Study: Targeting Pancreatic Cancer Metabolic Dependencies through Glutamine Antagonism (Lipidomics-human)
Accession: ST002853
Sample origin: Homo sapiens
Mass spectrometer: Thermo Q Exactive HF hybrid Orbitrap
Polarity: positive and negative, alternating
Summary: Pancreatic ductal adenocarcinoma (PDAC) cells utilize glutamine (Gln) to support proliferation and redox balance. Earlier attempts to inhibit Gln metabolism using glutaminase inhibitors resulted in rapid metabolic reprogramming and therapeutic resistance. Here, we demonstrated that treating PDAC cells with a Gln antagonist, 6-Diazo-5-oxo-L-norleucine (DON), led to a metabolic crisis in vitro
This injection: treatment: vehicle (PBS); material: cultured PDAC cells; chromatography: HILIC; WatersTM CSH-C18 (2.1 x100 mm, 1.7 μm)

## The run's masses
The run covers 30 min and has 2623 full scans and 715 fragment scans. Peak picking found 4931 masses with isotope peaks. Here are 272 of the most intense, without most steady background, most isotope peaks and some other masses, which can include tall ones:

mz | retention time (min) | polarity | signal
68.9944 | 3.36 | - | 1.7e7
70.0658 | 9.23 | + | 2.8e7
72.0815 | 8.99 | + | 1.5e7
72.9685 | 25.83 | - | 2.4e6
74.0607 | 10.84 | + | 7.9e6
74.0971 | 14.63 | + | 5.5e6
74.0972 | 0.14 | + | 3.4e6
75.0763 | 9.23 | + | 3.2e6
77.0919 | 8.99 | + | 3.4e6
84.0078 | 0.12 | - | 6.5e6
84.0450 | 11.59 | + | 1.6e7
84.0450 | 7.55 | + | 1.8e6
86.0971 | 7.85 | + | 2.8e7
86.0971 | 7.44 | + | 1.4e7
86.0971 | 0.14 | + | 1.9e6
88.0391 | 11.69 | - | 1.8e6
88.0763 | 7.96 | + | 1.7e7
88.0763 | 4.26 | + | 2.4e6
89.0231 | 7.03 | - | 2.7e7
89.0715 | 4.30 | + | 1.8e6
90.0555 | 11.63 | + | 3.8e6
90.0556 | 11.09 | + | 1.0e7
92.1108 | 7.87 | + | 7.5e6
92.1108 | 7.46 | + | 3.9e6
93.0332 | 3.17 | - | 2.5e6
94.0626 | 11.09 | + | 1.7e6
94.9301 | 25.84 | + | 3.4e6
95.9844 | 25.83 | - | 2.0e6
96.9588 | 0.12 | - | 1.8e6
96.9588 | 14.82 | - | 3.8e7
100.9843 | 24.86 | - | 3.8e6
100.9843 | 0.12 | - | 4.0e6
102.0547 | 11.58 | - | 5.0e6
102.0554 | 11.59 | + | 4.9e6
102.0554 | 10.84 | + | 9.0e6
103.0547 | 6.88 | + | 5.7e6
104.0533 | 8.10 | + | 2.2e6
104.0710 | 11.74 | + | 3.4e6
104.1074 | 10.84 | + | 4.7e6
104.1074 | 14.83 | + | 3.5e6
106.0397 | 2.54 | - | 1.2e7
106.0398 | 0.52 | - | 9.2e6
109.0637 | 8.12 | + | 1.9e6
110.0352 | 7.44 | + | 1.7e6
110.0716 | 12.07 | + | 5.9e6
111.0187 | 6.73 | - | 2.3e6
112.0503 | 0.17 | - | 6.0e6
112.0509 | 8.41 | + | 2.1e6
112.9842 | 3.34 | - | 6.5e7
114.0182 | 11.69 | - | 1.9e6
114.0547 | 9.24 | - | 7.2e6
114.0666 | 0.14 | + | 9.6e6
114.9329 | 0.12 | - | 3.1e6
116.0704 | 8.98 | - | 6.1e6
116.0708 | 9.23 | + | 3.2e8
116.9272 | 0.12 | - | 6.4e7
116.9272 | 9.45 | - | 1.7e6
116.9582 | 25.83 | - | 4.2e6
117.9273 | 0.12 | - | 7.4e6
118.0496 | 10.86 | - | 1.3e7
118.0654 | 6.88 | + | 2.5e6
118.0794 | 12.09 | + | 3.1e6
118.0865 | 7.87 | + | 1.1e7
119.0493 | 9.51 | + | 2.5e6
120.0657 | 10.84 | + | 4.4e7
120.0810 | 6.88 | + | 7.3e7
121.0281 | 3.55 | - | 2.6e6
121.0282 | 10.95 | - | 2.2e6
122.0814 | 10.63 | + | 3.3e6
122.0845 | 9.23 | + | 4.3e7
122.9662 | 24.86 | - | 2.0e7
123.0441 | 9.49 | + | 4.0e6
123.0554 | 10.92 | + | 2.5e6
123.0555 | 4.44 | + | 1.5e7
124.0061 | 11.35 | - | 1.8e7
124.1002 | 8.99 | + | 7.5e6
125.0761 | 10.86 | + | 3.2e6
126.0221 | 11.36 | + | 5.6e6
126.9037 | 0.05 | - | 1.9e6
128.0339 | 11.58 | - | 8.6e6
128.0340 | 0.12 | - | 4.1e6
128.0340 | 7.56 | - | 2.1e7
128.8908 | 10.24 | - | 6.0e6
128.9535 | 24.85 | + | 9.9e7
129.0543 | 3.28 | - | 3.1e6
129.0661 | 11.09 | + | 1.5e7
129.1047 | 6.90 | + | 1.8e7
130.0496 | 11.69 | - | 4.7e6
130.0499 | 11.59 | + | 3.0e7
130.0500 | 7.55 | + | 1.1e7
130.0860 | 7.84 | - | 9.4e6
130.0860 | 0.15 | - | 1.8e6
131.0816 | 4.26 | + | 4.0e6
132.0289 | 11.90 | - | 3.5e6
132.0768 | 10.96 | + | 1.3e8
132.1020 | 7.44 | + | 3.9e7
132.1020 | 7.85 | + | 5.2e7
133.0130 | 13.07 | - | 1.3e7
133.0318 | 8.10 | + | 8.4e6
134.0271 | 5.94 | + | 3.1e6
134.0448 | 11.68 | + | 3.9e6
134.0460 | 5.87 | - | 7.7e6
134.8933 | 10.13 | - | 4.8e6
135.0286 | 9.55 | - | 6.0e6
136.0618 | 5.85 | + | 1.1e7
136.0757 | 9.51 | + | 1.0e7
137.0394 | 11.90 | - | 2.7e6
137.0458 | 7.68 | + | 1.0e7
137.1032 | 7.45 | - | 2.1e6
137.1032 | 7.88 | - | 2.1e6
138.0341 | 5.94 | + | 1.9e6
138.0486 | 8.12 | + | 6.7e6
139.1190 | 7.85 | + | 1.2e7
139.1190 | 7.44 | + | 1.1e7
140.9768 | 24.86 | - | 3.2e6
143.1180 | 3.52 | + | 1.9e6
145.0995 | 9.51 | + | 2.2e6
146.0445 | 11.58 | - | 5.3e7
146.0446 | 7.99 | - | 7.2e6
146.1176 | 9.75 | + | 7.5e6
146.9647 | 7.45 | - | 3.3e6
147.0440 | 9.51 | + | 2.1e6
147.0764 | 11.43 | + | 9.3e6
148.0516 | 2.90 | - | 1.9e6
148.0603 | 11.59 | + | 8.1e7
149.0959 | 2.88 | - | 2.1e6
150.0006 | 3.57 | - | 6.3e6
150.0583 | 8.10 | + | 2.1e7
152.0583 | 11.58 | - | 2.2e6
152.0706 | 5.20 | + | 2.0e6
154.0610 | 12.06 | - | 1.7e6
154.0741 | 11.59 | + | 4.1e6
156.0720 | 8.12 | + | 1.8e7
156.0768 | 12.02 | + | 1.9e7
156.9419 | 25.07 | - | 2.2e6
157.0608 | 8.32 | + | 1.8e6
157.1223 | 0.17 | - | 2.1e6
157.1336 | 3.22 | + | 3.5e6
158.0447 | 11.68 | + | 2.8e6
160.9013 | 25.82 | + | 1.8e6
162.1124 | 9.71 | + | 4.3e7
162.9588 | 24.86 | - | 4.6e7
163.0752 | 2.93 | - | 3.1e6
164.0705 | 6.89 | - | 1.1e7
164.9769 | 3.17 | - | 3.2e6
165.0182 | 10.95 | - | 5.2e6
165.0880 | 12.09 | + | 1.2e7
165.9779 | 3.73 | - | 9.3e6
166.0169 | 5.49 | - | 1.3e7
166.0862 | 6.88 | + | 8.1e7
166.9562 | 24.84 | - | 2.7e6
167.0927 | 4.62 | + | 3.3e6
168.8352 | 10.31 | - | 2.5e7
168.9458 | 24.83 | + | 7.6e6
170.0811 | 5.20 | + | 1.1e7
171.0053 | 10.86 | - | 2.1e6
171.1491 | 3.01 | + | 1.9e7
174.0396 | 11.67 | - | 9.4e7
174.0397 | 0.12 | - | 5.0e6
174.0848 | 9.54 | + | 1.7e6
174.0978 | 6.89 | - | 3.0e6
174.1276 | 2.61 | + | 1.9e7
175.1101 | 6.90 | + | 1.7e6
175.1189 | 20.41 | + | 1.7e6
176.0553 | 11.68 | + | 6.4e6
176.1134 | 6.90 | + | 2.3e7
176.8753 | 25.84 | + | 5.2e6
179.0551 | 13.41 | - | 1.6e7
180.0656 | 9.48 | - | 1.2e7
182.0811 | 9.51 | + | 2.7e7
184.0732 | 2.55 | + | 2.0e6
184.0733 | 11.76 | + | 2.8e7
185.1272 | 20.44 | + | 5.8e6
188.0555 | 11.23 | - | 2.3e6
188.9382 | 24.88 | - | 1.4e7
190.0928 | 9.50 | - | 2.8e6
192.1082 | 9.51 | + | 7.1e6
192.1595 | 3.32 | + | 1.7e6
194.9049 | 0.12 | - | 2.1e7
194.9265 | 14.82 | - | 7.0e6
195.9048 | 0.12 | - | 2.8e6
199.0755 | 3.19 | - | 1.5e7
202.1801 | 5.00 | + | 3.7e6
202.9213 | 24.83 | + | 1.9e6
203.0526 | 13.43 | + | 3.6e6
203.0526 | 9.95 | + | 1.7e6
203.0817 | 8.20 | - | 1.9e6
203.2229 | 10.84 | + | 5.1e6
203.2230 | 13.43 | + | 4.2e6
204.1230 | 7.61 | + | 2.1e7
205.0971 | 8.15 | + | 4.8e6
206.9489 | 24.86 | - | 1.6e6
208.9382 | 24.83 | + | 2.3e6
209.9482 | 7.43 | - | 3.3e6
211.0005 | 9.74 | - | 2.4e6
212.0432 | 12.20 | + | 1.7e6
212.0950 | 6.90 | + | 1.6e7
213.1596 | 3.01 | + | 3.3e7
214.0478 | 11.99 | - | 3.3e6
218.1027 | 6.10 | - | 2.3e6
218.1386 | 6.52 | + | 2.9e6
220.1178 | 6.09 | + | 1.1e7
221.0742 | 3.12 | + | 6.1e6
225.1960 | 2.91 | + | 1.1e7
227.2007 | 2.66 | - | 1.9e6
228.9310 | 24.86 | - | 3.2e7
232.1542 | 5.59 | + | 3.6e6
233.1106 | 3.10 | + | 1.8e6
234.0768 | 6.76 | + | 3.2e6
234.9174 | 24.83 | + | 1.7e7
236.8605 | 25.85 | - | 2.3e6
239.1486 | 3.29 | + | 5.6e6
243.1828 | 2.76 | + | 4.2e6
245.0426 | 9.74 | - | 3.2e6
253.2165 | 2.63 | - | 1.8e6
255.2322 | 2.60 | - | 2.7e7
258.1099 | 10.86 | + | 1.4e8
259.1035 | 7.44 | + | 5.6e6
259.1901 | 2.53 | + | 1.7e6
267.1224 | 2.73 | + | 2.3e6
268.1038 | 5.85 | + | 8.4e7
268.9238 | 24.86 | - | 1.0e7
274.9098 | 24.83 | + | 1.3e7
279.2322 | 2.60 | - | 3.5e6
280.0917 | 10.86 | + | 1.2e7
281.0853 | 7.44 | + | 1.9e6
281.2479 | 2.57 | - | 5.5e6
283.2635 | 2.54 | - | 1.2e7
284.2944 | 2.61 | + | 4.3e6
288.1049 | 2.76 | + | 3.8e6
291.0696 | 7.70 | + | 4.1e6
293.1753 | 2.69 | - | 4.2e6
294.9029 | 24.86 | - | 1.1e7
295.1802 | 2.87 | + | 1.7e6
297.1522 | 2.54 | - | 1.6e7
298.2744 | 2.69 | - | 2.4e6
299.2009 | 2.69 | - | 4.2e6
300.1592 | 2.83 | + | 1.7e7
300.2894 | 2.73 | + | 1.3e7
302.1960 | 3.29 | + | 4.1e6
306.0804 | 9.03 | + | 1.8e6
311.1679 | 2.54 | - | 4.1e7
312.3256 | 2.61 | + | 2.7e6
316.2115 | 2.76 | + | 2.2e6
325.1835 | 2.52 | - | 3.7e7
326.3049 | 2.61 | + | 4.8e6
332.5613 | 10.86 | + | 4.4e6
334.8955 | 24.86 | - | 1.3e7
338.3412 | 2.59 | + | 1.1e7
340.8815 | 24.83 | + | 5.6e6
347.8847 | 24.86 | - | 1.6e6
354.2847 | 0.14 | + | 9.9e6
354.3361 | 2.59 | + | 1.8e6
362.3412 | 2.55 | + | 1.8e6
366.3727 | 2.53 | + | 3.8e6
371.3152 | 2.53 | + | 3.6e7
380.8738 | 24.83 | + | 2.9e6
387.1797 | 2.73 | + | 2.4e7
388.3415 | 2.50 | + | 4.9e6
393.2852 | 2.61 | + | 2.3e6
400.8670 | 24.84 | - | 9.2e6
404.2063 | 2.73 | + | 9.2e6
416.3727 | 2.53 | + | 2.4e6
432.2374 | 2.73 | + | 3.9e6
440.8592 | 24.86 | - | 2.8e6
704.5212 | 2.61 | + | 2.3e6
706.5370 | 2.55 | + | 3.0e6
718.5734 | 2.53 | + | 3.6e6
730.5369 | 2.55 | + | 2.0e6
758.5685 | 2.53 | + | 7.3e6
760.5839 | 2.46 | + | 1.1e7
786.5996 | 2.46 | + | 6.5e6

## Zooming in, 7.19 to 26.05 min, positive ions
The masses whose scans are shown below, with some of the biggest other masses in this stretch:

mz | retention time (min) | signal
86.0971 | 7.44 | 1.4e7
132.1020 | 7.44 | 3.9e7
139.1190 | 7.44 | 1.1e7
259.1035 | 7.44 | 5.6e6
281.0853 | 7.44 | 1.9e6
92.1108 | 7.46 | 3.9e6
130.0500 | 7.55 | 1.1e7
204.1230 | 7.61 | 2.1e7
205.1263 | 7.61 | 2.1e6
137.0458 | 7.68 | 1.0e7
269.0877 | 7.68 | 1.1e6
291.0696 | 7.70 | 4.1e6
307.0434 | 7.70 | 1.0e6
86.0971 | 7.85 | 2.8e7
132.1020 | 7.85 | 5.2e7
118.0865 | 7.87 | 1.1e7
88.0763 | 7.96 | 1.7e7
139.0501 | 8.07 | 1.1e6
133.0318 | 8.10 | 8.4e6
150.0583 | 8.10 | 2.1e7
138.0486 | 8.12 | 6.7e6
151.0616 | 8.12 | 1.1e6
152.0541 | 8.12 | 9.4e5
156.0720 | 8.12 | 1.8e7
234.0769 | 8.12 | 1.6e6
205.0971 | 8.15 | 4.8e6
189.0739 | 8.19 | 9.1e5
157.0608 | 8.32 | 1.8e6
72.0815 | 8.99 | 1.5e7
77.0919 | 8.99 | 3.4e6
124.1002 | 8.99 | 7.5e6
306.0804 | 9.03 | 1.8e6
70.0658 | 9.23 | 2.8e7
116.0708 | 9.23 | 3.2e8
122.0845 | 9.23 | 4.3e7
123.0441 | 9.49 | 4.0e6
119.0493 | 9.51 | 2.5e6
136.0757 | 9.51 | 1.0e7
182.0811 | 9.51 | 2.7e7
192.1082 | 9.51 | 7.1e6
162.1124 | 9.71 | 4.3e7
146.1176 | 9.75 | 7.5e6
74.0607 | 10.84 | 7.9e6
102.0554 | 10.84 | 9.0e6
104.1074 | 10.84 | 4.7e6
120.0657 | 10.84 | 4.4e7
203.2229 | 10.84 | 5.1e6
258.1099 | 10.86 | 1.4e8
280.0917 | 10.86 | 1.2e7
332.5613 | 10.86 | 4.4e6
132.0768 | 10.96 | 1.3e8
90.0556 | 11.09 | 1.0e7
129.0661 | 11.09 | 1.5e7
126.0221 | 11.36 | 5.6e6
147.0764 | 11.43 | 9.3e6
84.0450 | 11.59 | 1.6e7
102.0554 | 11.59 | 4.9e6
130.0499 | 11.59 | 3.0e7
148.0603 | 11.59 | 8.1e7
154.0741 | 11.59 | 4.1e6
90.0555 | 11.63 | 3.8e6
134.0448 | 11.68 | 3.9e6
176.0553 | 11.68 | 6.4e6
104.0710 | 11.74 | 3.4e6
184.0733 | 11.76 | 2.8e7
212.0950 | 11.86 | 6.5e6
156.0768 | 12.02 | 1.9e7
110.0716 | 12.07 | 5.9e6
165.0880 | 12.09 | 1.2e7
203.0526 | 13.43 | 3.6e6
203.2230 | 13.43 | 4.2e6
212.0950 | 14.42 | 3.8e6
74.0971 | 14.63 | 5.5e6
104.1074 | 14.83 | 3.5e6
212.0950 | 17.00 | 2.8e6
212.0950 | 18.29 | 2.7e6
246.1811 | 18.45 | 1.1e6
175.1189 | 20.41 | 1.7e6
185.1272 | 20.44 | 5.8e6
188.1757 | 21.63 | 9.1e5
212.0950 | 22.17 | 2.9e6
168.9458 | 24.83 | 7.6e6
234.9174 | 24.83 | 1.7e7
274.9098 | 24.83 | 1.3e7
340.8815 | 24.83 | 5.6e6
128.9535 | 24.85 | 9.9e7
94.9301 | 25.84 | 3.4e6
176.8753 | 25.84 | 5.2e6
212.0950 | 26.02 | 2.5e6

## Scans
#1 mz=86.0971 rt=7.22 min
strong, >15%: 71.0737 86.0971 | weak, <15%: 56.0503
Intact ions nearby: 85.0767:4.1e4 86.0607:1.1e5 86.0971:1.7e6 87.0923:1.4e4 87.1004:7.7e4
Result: Tentative composition C5H12N+. Estimated probability 0.84.
Candidates, with the chance of each: 17% n,n,n-trimethylethenaminium, C=C[N+](C)(C)C as [M]+; 7% diethyl(methanidylidene)azanium, [CH-]=[N+](CC)CC as [M+H]+; 3% N-ethenyl-N-methylethanamine, C=CN(C)CC as [M+H]+; 73% not listed
Peaks: 56.0503 C3H6N+ (C2H6 lost); 86.0971 precursor

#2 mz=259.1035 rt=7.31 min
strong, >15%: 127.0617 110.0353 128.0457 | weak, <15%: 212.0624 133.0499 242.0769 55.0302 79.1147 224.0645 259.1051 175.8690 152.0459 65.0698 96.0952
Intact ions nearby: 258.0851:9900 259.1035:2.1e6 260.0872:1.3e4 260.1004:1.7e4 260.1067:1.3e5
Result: Neutral formula C9H14N4O5 ([M+H]+); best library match Acadesine, SMILES N=C(O)c1ncn(C2OC(CO)C(O)C2O)c1N. (Imidazole ribonucleosides and ribonucleotides).
Peaks: 110.0353 C4H4N3O+ (C5H11NO4 lost); 127.0617 C4H7N4O+ (piece *n1cnc(C(=N)O)c1N); 128.0457 C4H6N3O2+ (C5H9NO3 lost); 133.0499 C5H9O4+ (piece *C1OC(CO)C(O)C1O); 152.0459 C6H6N3O2+ (C3H9NO3 lost); 242.0769 C9H12N3O5+ (NH3 lost); 259.1051 precursor

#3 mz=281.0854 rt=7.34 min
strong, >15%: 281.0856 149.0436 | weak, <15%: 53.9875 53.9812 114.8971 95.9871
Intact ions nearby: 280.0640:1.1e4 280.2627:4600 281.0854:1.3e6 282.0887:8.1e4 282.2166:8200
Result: Elutes with scan 2, and the two masses fit one molecule, C9H14N4O5, as [M+H]+ there and [M+Na]+ here. So this ion is probably C9H14N4NaO5+.
Candidates for C9H14N4O5 [M+Na]+, with the chance of each: 44% Acadesine, NC(=O)c1ncn(C2OC(CO)C(O)C2O)c1N; 56% not listed
Peaks: 149.0436 C4H6N4NaO+ (C5H8O4 lost); 281.0856 precursor

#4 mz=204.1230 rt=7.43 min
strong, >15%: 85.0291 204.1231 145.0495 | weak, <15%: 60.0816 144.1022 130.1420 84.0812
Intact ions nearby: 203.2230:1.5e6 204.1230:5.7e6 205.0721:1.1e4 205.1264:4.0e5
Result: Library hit: Acetylcarnitine; C9H17NO4; [M+H]+; CC(=O)OC(CC(=O)[O-])C[N+](C)(C)C. Isomers are not excluded. (Fatty Acyls).
Peaks: 60.0816 C3H10N+ protonated trimethylamine; 84.0812 C5H10N+ (C4H8O4 lost); 85.0291 C4H5O2+ acylcarnitine marker; 144.1022 C7H14NO2+ (C2H4O2 lost); 145.0495 C6H9O4+ (C3H9N lost); 204.1231 precursor

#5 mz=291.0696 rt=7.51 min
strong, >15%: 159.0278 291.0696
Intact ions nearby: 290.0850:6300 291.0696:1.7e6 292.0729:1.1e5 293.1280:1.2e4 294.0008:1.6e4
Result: Tentative composition C10H12N4NaO5+. Estimated probability 0.55.
Candidates for C10H12N4O5 [M+Na]+, with the chance of each: 38% Inosine, O=c1nc[nH]c2c1ncn2C1OC(CO)C(O)C1O; 62% not listed
Peaks: 159.0278 C5H4N4NaO+ (C5H8O4 lost); 291.0696 precursor

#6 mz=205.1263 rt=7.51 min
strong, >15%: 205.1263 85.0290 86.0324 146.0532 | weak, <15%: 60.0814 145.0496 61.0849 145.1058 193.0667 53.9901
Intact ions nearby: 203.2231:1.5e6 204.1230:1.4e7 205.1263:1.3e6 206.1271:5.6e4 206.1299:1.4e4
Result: Ion formula C9H18NO4+; adduct and structure open. Estimated probability 0.98. Class: Carboxylic acids and derivatives. The selected precursor is its M+1 isotope peak.

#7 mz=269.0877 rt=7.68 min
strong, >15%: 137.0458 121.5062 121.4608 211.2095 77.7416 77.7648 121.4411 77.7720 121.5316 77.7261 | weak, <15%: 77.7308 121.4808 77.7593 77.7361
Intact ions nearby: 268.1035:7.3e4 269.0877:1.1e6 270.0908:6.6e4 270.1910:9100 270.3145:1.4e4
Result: Comes out with scan 5, and together they fit one molecule, C10H12N4O5, as [M+Na]+ there and [M+H]+ here. So this ion is probably C10H13N4O5+.

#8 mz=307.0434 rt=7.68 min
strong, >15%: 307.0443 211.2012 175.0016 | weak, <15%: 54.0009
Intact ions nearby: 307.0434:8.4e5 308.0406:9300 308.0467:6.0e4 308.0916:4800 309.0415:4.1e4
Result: Appears at about the same time as scan 5, and together they fit one molecule, C10H12N4O5, as [M+Na]+ there and [M+K]+ here. So this ion is probably C10H12KN4O5+.

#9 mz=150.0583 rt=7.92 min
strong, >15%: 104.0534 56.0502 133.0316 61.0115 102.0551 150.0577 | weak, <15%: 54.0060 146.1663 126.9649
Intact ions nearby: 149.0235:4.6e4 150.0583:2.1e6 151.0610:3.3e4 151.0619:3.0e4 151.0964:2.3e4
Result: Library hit: Methionine; C5H11NO2S; [M+H]+; CSCCC(N)C(=O)O. Belongs to Carboxylic acids and derivatives.
Peaks: 56.0502 C3H6N+ (C2H6O2S lost); 61.0115 C2H5S+ (C3H7NO2 lost); 102.0551 C4H8NO2+ (CH4S lost); 104.0534 C4H10NS+ (CH2O2 lost); 133.0316 C5H9O2S+ (NH3 lost); 150.0577 precursor

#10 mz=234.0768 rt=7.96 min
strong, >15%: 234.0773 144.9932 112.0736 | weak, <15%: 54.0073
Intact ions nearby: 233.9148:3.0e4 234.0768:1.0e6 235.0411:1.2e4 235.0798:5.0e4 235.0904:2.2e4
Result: Tentative composition C7H17NNaO4S+. Estimated probability 0.84. Class: Organic sulfonic acids and derivatives.
Candidates for C7H17NO4S [M+Na]+, with the chance of each: 11% C[N+](C)(CCO)CCCS(=O)(=O)[O-]; 89% not listed
Peaks: 112.0736 C4H11NNaO+ (C3H6O3S lost); 144.9932 C3H6NaO3S+ (C4H11NO lost); 234.0773 precursor

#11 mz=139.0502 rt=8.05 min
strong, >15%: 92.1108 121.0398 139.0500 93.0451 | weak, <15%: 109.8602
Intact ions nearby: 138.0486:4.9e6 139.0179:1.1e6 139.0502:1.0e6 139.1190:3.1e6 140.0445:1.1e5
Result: Likely formula C6H6N2O2 ([M+H]+, ion C6H7N2O2+). Estimated probability 0.77. The spectrum may be mixed.
Candidates for C6H6N2O2 [M+H]+, with the chance of each: 44% Urocanic acid, O=C(O)C=Cc1cnc[nH]1; 7% 2-aminonicotinic acid, Nc1ncccc1C(=O)O; 5% 4-aminonicotinic acid, Nc1ccncc1C(=O)O; 44% not listed
Peaks: 93.0451 C5H5N2+ (CH2O2 lost); 121.0398 C6H5N2O+ (H2O lost); 139.0500 precursor

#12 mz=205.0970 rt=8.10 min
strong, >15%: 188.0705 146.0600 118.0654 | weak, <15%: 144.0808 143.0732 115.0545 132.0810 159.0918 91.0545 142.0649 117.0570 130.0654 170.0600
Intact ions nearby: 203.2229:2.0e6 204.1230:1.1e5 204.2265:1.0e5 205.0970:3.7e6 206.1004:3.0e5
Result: C11H12N2O2, seen as [M+H]+. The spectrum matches Tryptophan, NC(Cc1c[nH]c2ccccc12)C(=O)O (MSI level 2). (Indoles and derivatives).
Peaks: 91.0545 C7H7+ (C4H6N2O2 lost); 115.0545 C9H7+ (C2H6N2O2 lost); 118.0654 C8H8N+ (piece *c1c[nH]c2ccccc12); 130.0654 C9H8N+ indolylmethyl (quinolinium); 132.0810 C9H10N+ (piece *Cc1c[nH]c2ccccc12); 142.0649 C10H8N+ (CH5NO2 lost); 144.0808 C10H10N+ (CH3NO2 lost); 146.0600 C9H8NO+ (C2H5NO lost); 159.0918 C10H11N2+ tryptophan immonium; 170.0600 C11H8NO+ (H2O + NH3 lost); 188.0705 C11H10NO2+ (NH3 lost)

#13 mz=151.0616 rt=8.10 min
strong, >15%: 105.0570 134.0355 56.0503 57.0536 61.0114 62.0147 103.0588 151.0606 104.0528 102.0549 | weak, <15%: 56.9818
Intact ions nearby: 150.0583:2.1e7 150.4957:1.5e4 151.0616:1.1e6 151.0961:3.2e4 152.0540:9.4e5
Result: Ion formula C5H12NO2S+; adduct and structure open. The selected precursor is its M+1 isotope peak.

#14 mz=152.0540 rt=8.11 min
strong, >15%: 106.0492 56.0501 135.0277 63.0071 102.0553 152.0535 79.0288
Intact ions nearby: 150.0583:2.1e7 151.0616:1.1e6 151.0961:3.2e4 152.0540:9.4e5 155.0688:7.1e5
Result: Neutral losses: NH3 to 135.0277, CH2O2 to 106.0492.

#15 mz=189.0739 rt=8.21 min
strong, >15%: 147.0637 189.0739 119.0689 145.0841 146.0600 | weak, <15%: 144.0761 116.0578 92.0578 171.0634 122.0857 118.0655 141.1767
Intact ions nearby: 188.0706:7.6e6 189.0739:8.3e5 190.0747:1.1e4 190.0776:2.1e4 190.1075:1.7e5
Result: Reads as siloxane background ion. Estimated probability 0.95.

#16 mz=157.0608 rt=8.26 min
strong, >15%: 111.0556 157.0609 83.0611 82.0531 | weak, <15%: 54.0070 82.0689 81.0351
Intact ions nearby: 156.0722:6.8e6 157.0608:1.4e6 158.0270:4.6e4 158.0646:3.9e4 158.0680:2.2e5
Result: [M+H]+ of C6H8N2O3, probably O=C(O)C(O)Cc1c[nH]cn1. Estimated probability 0.80. Class: Azoles.
Candidates for C6H8N2O3 [M+H]+, with the chance of each: 80% O=C(O)C(O)Cc1c[nH]cn1; 20% not listed
Peaks: 83.0611 C4H7N2+ (piece *Cc1c[nH]cn1); 111.0556 C5H7N2O+ (CH2O2 lost); 157.0609 precursor

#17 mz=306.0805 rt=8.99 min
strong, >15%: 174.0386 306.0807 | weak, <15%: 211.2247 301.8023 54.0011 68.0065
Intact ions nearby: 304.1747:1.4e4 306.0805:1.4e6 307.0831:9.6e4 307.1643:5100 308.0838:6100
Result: Neutral losses: C5H8O4 to 174.0386.

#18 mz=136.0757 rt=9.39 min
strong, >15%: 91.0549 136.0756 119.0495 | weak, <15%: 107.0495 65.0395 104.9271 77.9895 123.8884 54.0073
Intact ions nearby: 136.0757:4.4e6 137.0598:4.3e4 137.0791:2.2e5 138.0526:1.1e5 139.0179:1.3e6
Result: Ion formula C8H10NO+; adduct and structure open. Estimated probability 1.00.
Peaks: 91.0549 C7H7+ (CH3NO lost); 107.0495 C7H7O+ (CH3N lost); 119.0495 C8H7O+ (NH3 lost); 136.0756 precursor

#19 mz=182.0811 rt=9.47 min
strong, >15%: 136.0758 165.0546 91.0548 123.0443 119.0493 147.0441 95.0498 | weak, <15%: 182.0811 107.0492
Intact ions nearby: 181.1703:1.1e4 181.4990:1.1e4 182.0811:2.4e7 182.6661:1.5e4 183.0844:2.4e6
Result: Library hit: Tyrosine; C9H11NO3; [M+H]+; NC(Cc1ccc(O)cc1)C(=O)O. Belongs to Organic acids and derivatives > Carboxylic acids and derivatives.
Peaks: 91.0548 C7H7+ (C2H5NO3 lost); 95.0498 C6H7O+ (C3H5NO2 lost); 107.0492 C7H7O+ (C2H5NO2 lost); 119.0493 C8H7O+ (CH5NO2 lost); 123.0443 C7H7O2+ (C2H5NO lost); 136.0758 C8H10NO+ (CH2O2 lost); 147.0441 C9H7O2+ (H2O + NH3 lost); 165.0546 C9H9O3+ (NH3 lost); 182.0811 precursor

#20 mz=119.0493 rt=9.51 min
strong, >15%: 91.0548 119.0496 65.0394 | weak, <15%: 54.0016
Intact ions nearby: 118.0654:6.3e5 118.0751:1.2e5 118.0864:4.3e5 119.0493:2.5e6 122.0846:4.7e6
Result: Elutes with scan 19, whose fragments include this mass, so it may be a piece formed before the scan. From this scan alone: Ion formula C8H7O+; adduct and structure open. Possibly formed in the source. Estimated probability 0.95.
Peaks: 65.0394 C5H5+ (C3H2O lost); 91.0548 C7H7+ (CO lost); 119.0496 precursor

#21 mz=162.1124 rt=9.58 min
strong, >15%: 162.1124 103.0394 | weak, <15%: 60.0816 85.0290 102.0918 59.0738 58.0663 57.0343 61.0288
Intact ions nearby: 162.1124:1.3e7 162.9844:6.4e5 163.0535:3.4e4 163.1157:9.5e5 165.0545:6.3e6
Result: Ion formula C7H16NO3+; adduct and structure open. Estimated probability 1.00. Class: Organonitrogen compounds.
Peaks: 57.0343 C3H5O+ (C4H11NO2 lost); 60.0816 C3H10N+ (C4H6O3 lost); 85.0290 C4H5O2+; 102.0918 C5H12NO+ (C2H4O2 lost); 103.0394 C4H7O3+ (C3H9N lost); 162.1124 precursor

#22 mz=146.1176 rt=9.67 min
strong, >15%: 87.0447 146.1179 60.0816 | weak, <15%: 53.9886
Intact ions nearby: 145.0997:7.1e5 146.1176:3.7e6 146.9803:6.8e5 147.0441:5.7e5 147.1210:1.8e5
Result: Ion formula C7H16NO2+; adduct and structure open. Estimated probability 1.00.
Peaks: 60.0816 C3H10N+ (C4H6O2 lost); 87.0447 C4H7O2+ (C3H9N lost); 146.1179 precursor

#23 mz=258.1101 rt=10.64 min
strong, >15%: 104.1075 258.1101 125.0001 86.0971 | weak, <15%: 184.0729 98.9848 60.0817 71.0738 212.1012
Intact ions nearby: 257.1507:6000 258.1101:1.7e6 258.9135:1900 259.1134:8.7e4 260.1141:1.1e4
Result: Putatively Glycero-3-phosphocholine (C8H20NO6P, [M+H]+): C[N+](C)(C)CCOP(=O)([O-])OCC(O)CO. Compound class: Glycerophospholipids.
Peaks: 60.0817 C3H10N+ (C5H11O6P lost); 86.0971 C5H12N+ (C3H9O6P lost); 98.9848 H4O4P+ (C8H17NO2 lost); 104.1075 C5H14NO+ (C3H7O5P lost); 125.0001 C2H6O4P+ (C6H15NO2 lost); 184.0729 C5H15NO4P+ (C3H6O2 lost); 258.1101 precursor

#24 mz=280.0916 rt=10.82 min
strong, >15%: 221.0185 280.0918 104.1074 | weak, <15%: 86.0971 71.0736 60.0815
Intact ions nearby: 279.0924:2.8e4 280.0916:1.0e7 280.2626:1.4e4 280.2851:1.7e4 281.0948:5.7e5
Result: Elutes with scan 23, and together they fit one molecule, C8H20NO6P, as [M+H]+ there and [M+Na]+ here. [M+Na]+ of C8H20NO6P: Glycero-3-phosphocholine, C[N+](C)(C)CCOP(=O)([O-])OCC(O)CO. Estimated probability 0.98. Class: Glycerophospholipids.
Candidates for C8H20NO6P [M+Na]+, with the chance of each: 98% Glycero-3-phosphocholine, C[N+](C)(C)CCOP(=O)([O-])OCC(O)CO; 2% not listed
Peaks: 86.0971 C5H12N+ (C3H8NaO6P lost); 104.1074 C5H14NO+ choline; 221.0185 C5H11NaO6P+ (piece *CCOP(=O)([O-])OCC(O)CO); 280.0918 precursor

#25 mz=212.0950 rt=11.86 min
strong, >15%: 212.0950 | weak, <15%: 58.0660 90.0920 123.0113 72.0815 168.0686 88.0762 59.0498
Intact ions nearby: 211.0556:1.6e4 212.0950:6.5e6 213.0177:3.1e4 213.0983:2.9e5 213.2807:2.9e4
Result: Ion formula C7H18NO4S+; adduct and structure open. Estimated probability 1.00. Class: Organic sulfonic acids and derivatives.
Peaks: 58.0660 C3H8N+ (C4H10O4S lost); 59.0498 C3H7O+ (C4H11NO3S lost); 72.0815 C4H10N+ (C3H8O4S lost); 88.0762 C4H10NO+ (C3H8O3S lost); 90.0920 C4H12NO+ (C3H6O3S lost); 123.0113 C3H7O3S+ (C4H11NO lost); 168.0686 C5H14NO3S+ (C2H4O lost); 212.0950 precursor

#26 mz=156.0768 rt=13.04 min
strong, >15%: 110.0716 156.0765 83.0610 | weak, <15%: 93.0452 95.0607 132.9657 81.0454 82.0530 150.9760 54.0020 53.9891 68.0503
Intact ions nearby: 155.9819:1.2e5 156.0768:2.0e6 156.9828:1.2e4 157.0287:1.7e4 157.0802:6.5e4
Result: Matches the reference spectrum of histidine. Formula C6H9N3O2, ion [M+H]+, structure NC(Cc1cnc[nH]1)C(=O)O. Isomers are not excluded. Belongs to Carboxylic acids and derivatives.
Peaks: 68.0503 C4H6N+ (C2H4N2O2 lost); 81.0454 C4H5N2+ (piece *Cc1cnc[nH]1); 83.0610 C4H7N2+ (piece *Cc1cnc[nH]1); 93.0452 C5H5N2+ (CH5NO2 lost); 95.0607 C5H7N2+ (CH3NO2 lost); 110.0716 C5H8N3+ histidine immonium; 156.0765 precursor

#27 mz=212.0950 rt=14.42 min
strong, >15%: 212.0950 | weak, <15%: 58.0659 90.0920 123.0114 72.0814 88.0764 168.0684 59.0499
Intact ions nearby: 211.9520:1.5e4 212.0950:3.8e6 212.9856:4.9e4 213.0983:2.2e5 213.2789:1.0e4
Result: Ion formula C7H18NO4S+; adduct and structure open. Estimated probability 1.00. Class: Organic sulfonic acids and derivatives.
Peaks: 58.0659 C3H8N+ (C4H10O4S lost); 59.0499 C3H7O+ (C4H11NO3S lost); 72.0814 C4H10N+ (C3H8O4S lost); 88.0764 C4H10NO+ (C3H8O3S lost); 90.0920 C4H12NO+ (C3H6O3S lost); 123.0114 C3H7O3S+ (C4H11NO lost); 168.0684 C5H14NO3S+ (C2H4O lost); 212.0950 precursor

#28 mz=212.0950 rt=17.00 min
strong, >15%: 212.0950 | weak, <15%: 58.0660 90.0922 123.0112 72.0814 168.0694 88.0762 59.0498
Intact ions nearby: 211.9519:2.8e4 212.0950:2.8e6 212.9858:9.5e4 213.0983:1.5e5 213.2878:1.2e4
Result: Ion formula C7H18NO4S+; adduct and structure open. Estimated probability 1.00. Class: Organic sulfonic acids and derivatives.
Peaks: 58.0660 C3H8N+ (C4H10O4S lost); 59.0498 C3H7O+ (C4H11NO3S lost); 72.0814 C4H10N+ (C3H8O4S lost); 88.0762 C4H10NO+ (C3H8O3S lost); 90.0922 C4H12NO+ (C3H6O3S lost); 123.0112 C3H7O3S+ (C4H11NO lost); 168.0694 C5H14NO3S+ (C2H4O lost); 212.0950 precursor

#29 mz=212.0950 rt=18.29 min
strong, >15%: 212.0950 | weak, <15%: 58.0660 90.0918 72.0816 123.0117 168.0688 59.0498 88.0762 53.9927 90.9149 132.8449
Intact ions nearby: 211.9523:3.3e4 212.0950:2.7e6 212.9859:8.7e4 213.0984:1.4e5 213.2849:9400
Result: Ion formula C7H18NO4S+; adduct and structure open. Estimated probability 1.00. Class: Organic sulfonic acids and derivatives.
Peaks: 58.0660 C3H8N+ (C4H10O4S lost); 59.0498 C3H7O+ (C4H11NO3S lost); 72.0816 C4H10N+ (C3H8O4S lost); 88.0762 C4H10NO+ (C3H8O3S lost); 90.0918 C4H12NO+ (C3H6O3S lost); 123.0117 C3H7O3S+ (C4H11NO lost); 168.0688 C5H14NO3S+ (C2H4O lost); 212.0950 precursor

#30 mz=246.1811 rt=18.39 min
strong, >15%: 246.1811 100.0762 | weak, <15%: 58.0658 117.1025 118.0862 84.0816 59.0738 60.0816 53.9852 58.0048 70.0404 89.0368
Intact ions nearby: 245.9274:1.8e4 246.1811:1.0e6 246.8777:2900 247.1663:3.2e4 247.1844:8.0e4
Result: Ion formula C11H24N3O3+; adduct and structure open. Estimated probability 1.00. Class: Carboxylic acids and derivatives.
Candidates for C11H24N3O3 [M]+, with the chance of each: 22% C[N+](C)(C)CC(=O)NCCCCC(N)C(=O)O; 12% C[N+](C)(C)CC(=O)NC(CCCCN)C(=O)O (in silico); 66% not listed
Peaks: 58.0658 C3H8N+ (C8H16N2O3 lost); 60.0816 C3H10N+ (C8H14N2O3 lost); 84.0816 C5H10N+ (C6H14N2O3 lost); 100.0762 C5H10NO+ (C6H14N2O2 lost); 117.1025 C5H13N2O+ (C6H11NO2 lost); 118.0862 C5H12NO2+ (C6H12N2O lost); 246.1811 precursor

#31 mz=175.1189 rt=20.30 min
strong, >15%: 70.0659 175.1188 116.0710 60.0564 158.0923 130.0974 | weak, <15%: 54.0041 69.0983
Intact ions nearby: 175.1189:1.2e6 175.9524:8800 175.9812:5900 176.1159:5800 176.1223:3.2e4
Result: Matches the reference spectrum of Arginine. Formula C6H14N4O2, ion [M+H]+, structure N=C(N)NCCCC(N)C(=O)O. Compound class: Organic acids and derivatives > Carboxylic acids and derivatives.
Peaks: 70.0659 C4H8N+ (C2H7N3O2 lost); 116.0710 C5H10NO2+ (piece *CCCC(N)C(=O)O); 130.0974 C5H12N3O+ (CH3NO lost); 158.0923 C6H12N3O2+ (NH3 lost); 175.1188 precursor

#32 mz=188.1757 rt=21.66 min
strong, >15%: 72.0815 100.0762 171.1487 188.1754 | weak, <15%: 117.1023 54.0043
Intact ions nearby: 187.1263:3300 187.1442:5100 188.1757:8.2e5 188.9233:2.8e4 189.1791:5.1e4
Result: [M+H]+ of C9H21N3O, probably N1-Acetylspermidine, CC(=O)NCCCNCCCCN. Estimated probability 0.71. Class: Carboximidic acids and derivatives.
Candidates for C9H21N3O [M+H]+, with the chance of each: 71% N1-Acetylspermidine, CC(=O)NCCCNCCCCN; 29% not listed
Peaks: 72.0815 C4H10N+ (piece *CCCCN); 100.0762 C5H10NO+ (piece *CCCNC(C)=O); 117.1023 C5H13N2O+ (piece *NCCCNC(C)=O); 171.1487 C9H19N2O+ (NH3 lost); 188.1754 precursor

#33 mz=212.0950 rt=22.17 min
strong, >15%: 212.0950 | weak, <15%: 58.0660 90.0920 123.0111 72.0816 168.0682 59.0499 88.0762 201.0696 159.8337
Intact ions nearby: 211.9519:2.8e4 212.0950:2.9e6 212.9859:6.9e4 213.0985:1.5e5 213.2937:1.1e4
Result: Ion formula C7H18NO4S+; adduct and structure open. Estimated probability 1.00. Class: Organic sulfonic acids and derivatives.
Peaks: 58.0660 C3H8N+ (C4H10O4S lost); 59.0499 C3H7O+ (C4H11NO3S lost); 72.0816 C4H10N+ (C3H8O4S lost); 88.0762 C4H10NO+ (C3H8O3S lost); 90.0920 C4H12NO+ (C3H6O3S lost); 123.0111 C3H7O3S+ (C4H11NO lost); 212.0950 precursor

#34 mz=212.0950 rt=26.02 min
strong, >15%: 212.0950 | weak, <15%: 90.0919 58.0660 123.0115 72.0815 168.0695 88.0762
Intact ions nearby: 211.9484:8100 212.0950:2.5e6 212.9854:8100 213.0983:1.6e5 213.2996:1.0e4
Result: Ion formula C7H18NO4S+; adduct and structure open. Estimated probability 1.00. Class: Organic sulfonic acids and derivatives.
Peaks: 58.0660 C3H8N+ (C4H10O4S lost); 72.0815 C4H10N+ (C3H8O4S lost); 88.0762 C4H10NO+ (C3H8O3S lost); 90.0919 C4H12NO+ (C3H6O3S lost); 123.0115 C3H7O3S+ (C4H11NO lost); 168.0695 C5H14NO3S+ (C2H4O lost); 212.0950 precursor

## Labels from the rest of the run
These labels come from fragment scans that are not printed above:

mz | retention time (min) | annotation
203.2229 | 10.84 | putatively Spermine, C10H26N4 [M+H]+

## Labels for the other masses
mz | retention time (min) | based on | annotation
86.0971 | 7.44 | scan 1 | tentatively C5H12N+
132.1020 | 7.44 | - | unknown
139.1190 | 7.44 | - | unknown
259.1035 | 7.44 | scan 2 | putatively Acadesine, C9H14N4O5 [M+H]+
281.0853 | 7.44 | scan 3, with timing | probably [M+Na]+ of the molecule that gives 259.1035 (putatively Acadesine)
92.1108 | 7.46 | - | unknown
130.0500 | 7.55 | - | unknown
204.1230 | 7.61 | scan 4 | putatively Acetylcarnitine, C9H17NO4 [M+H]+
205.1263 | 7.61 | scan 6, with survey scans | probably an isotope peak of 204.1230
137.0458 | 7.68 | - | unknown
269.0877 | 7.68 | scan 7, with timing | probably [M+H]+ of the molecule that gives 291.0696 (tentatively C10H12N4O5)
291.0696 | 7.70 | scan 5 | tentatively C10H12N4NaO5+, which with 269.0877 and 307.0434 fits [M+Na]+ of C10H12N4O5
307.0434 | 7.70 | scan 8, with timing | probably [M+K]+ of the molecule that gives 291.0696 (tentatively C10H12N4O5)
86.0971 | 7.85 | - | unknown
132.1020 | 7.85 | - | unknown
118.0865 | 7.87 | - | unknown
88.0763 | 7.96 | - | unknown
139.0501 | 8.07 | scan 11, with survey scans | probably an isotope peak of 138.0486, and not the ion that its scan alone suggests
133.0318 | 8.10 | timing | probably [M+H-NH3]+ of the molecule that gives 150.0583 (putatively Methionine)
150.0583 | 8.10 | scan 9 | putatively Methionine, C5H11NO2S [M+H]+
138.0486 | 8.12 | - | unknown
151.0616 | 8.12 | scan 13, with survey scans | probably an isotope peak of 150.0583
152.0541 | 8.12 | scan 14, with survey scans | probably an isotope peak of 150.0583
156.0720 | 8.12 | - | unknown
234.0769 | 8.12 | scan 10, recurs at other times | tentatively C7H17NNaO4S+ (perhaps background, or a peak's tail)
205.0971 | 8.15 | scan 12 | putatively Tryptophan, C11H12N2O2 [M+H]+
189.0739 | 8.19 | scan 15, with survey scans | probably an isotope peak of 188.0705
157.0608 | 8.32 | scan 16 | likely O=C(O)C(O)Cc1c[nH]cn1, C6H8N2O3 [M+H]+
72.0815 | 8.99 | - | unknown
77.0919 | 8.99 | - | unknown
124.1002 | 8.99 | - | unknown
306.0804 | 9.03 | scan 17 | unknown
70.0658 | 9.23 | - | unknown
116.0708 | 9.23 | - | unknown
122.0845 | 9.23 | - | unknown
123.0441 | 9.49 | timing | probably an in-source fragment of the molecule that gives 182.0811 (putatively Tyrosine)
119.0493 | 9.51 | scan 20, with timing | C8H7O+, probably an in-source fragment of the molecule that gives 182.0811 (putatively Tyrosine)
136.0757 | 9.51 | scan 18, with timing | C8H10NO+, probably an in-source fragment of the molecule that gives 182.0811 (putatively Tyrosine)
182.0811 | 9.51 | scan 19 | putatively Tyrosine, C9H11NO3 [M+H]+
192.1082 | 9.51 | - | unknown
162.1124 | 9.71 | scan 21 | C7H16NO3+
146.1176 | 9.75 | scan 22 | C7H16NO2+
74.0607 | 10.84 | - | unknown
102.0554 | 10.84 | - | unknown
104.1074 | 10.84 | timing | probably an in-source fragment of the molecule that gives 258.1099 (putatively Glycero-3-phosphocholine)
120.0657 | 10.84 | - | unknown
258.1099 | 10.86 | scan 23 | putatively Glycero-3-phosphocholine, C8H20NO6P [M+H]+
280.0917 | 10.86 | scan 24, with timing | probably [M+Na]+ of the molecule that gives 258.1099 (putatively Glycero-3-phosphocholine)
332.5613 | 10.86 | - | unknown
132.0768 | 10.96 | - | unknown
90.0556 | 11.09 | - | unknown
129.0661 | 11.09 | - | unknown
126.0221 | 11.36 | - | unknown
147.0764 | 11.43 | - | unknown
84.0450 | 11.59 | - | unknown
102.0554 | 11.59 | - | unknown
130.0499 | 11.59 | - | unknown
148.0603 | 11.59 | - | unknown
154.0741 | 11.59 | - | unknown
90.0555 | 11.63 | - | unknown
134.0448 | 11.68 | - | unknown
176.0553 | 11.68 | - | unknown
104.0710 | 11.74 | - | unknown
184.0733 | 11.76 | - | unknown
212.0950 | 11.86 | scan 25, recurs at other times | C7H18NO4S+ (perhaps background, or a peak's tail)
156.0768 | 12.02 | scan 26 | putatively histidine, C6H9N3O2 [M+H]+
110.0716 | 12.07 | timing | probably an in-source fragment of the molecule that gives 156.0768 (putatively histidine)
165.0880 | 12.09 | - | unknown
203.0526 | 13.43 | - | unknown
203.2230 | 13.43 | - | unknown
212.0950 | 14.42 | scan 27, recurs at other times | C7H18NO4S+ (perhaps background, or a peak's tail)
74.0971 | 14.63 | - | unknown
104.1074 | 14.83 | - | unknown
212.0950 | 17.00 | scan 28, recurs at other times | C7H18NO4S+ (perhaps background, or a peak's tail)
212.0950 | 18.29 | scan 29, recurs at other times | C7H18NO4S+ (perhaps background, or a peak's tail)
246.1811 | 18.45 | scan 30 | C11H24N3O3+
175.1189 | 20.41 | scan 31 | putatively Arginine, C6H14N4O2 [M+H]+
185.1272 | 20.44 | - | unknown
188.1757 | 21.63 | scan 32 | likely N1-Acetylspermidine, C9H21N3O [M+H]+
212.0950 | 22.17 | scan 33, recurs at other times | C7H18NO4S+ (perhaps background, or a peak's tail)
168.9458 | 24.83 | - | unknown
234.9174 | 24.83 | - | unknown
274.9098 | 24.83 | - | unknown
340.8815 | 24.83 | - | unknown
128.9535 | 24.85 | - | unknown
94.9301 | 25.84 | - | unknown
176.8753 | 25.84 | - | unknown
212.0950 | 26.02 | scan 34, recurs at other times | C7H18NO4S+ (perhaps background, or a peak's tail)

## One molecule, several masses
- At 7.44 min, 2 masses probably come from one molecule, putatively Acadesine (C9H14N4O5): 259.1035 [M+H]+ and 281.0853 [M+Na]+.
- At 7.70 min, 3 masses probably come from one molecule, C10H12N4O5: 291.0696 [M+Na]+, 269.0877 [M+H]+ and 307.0434 [M+K]+.
- At 8.10 min, 2 masses probably come from one molecule, putatively Methionine (C5H11NO2S): 150.0583 [M+H]+ and 133.0318 [M+H-NH3]+.
- At 9.51 min, 4 masses probably come from one molecule, putatively Tyrosine (C9H11NO3): 182.0811 [M+H]+, 119.0493 fragment, 123.0441 fragment and 136.0757 fragment.
- At 10.86 min, 3 masses probably come from one molecule, putatively Glycero-3-phosphocholine (C8H20NO6P): 258.1099 [M+H]+, 280.0917 [M+Na]+ and 104.1074 fragment.
- At 12.02 min, 2 masses probably come from one molecule, putatively histidine (C6H9N3O2): 156.0768 [M+H]+ and 110.0716 fragment.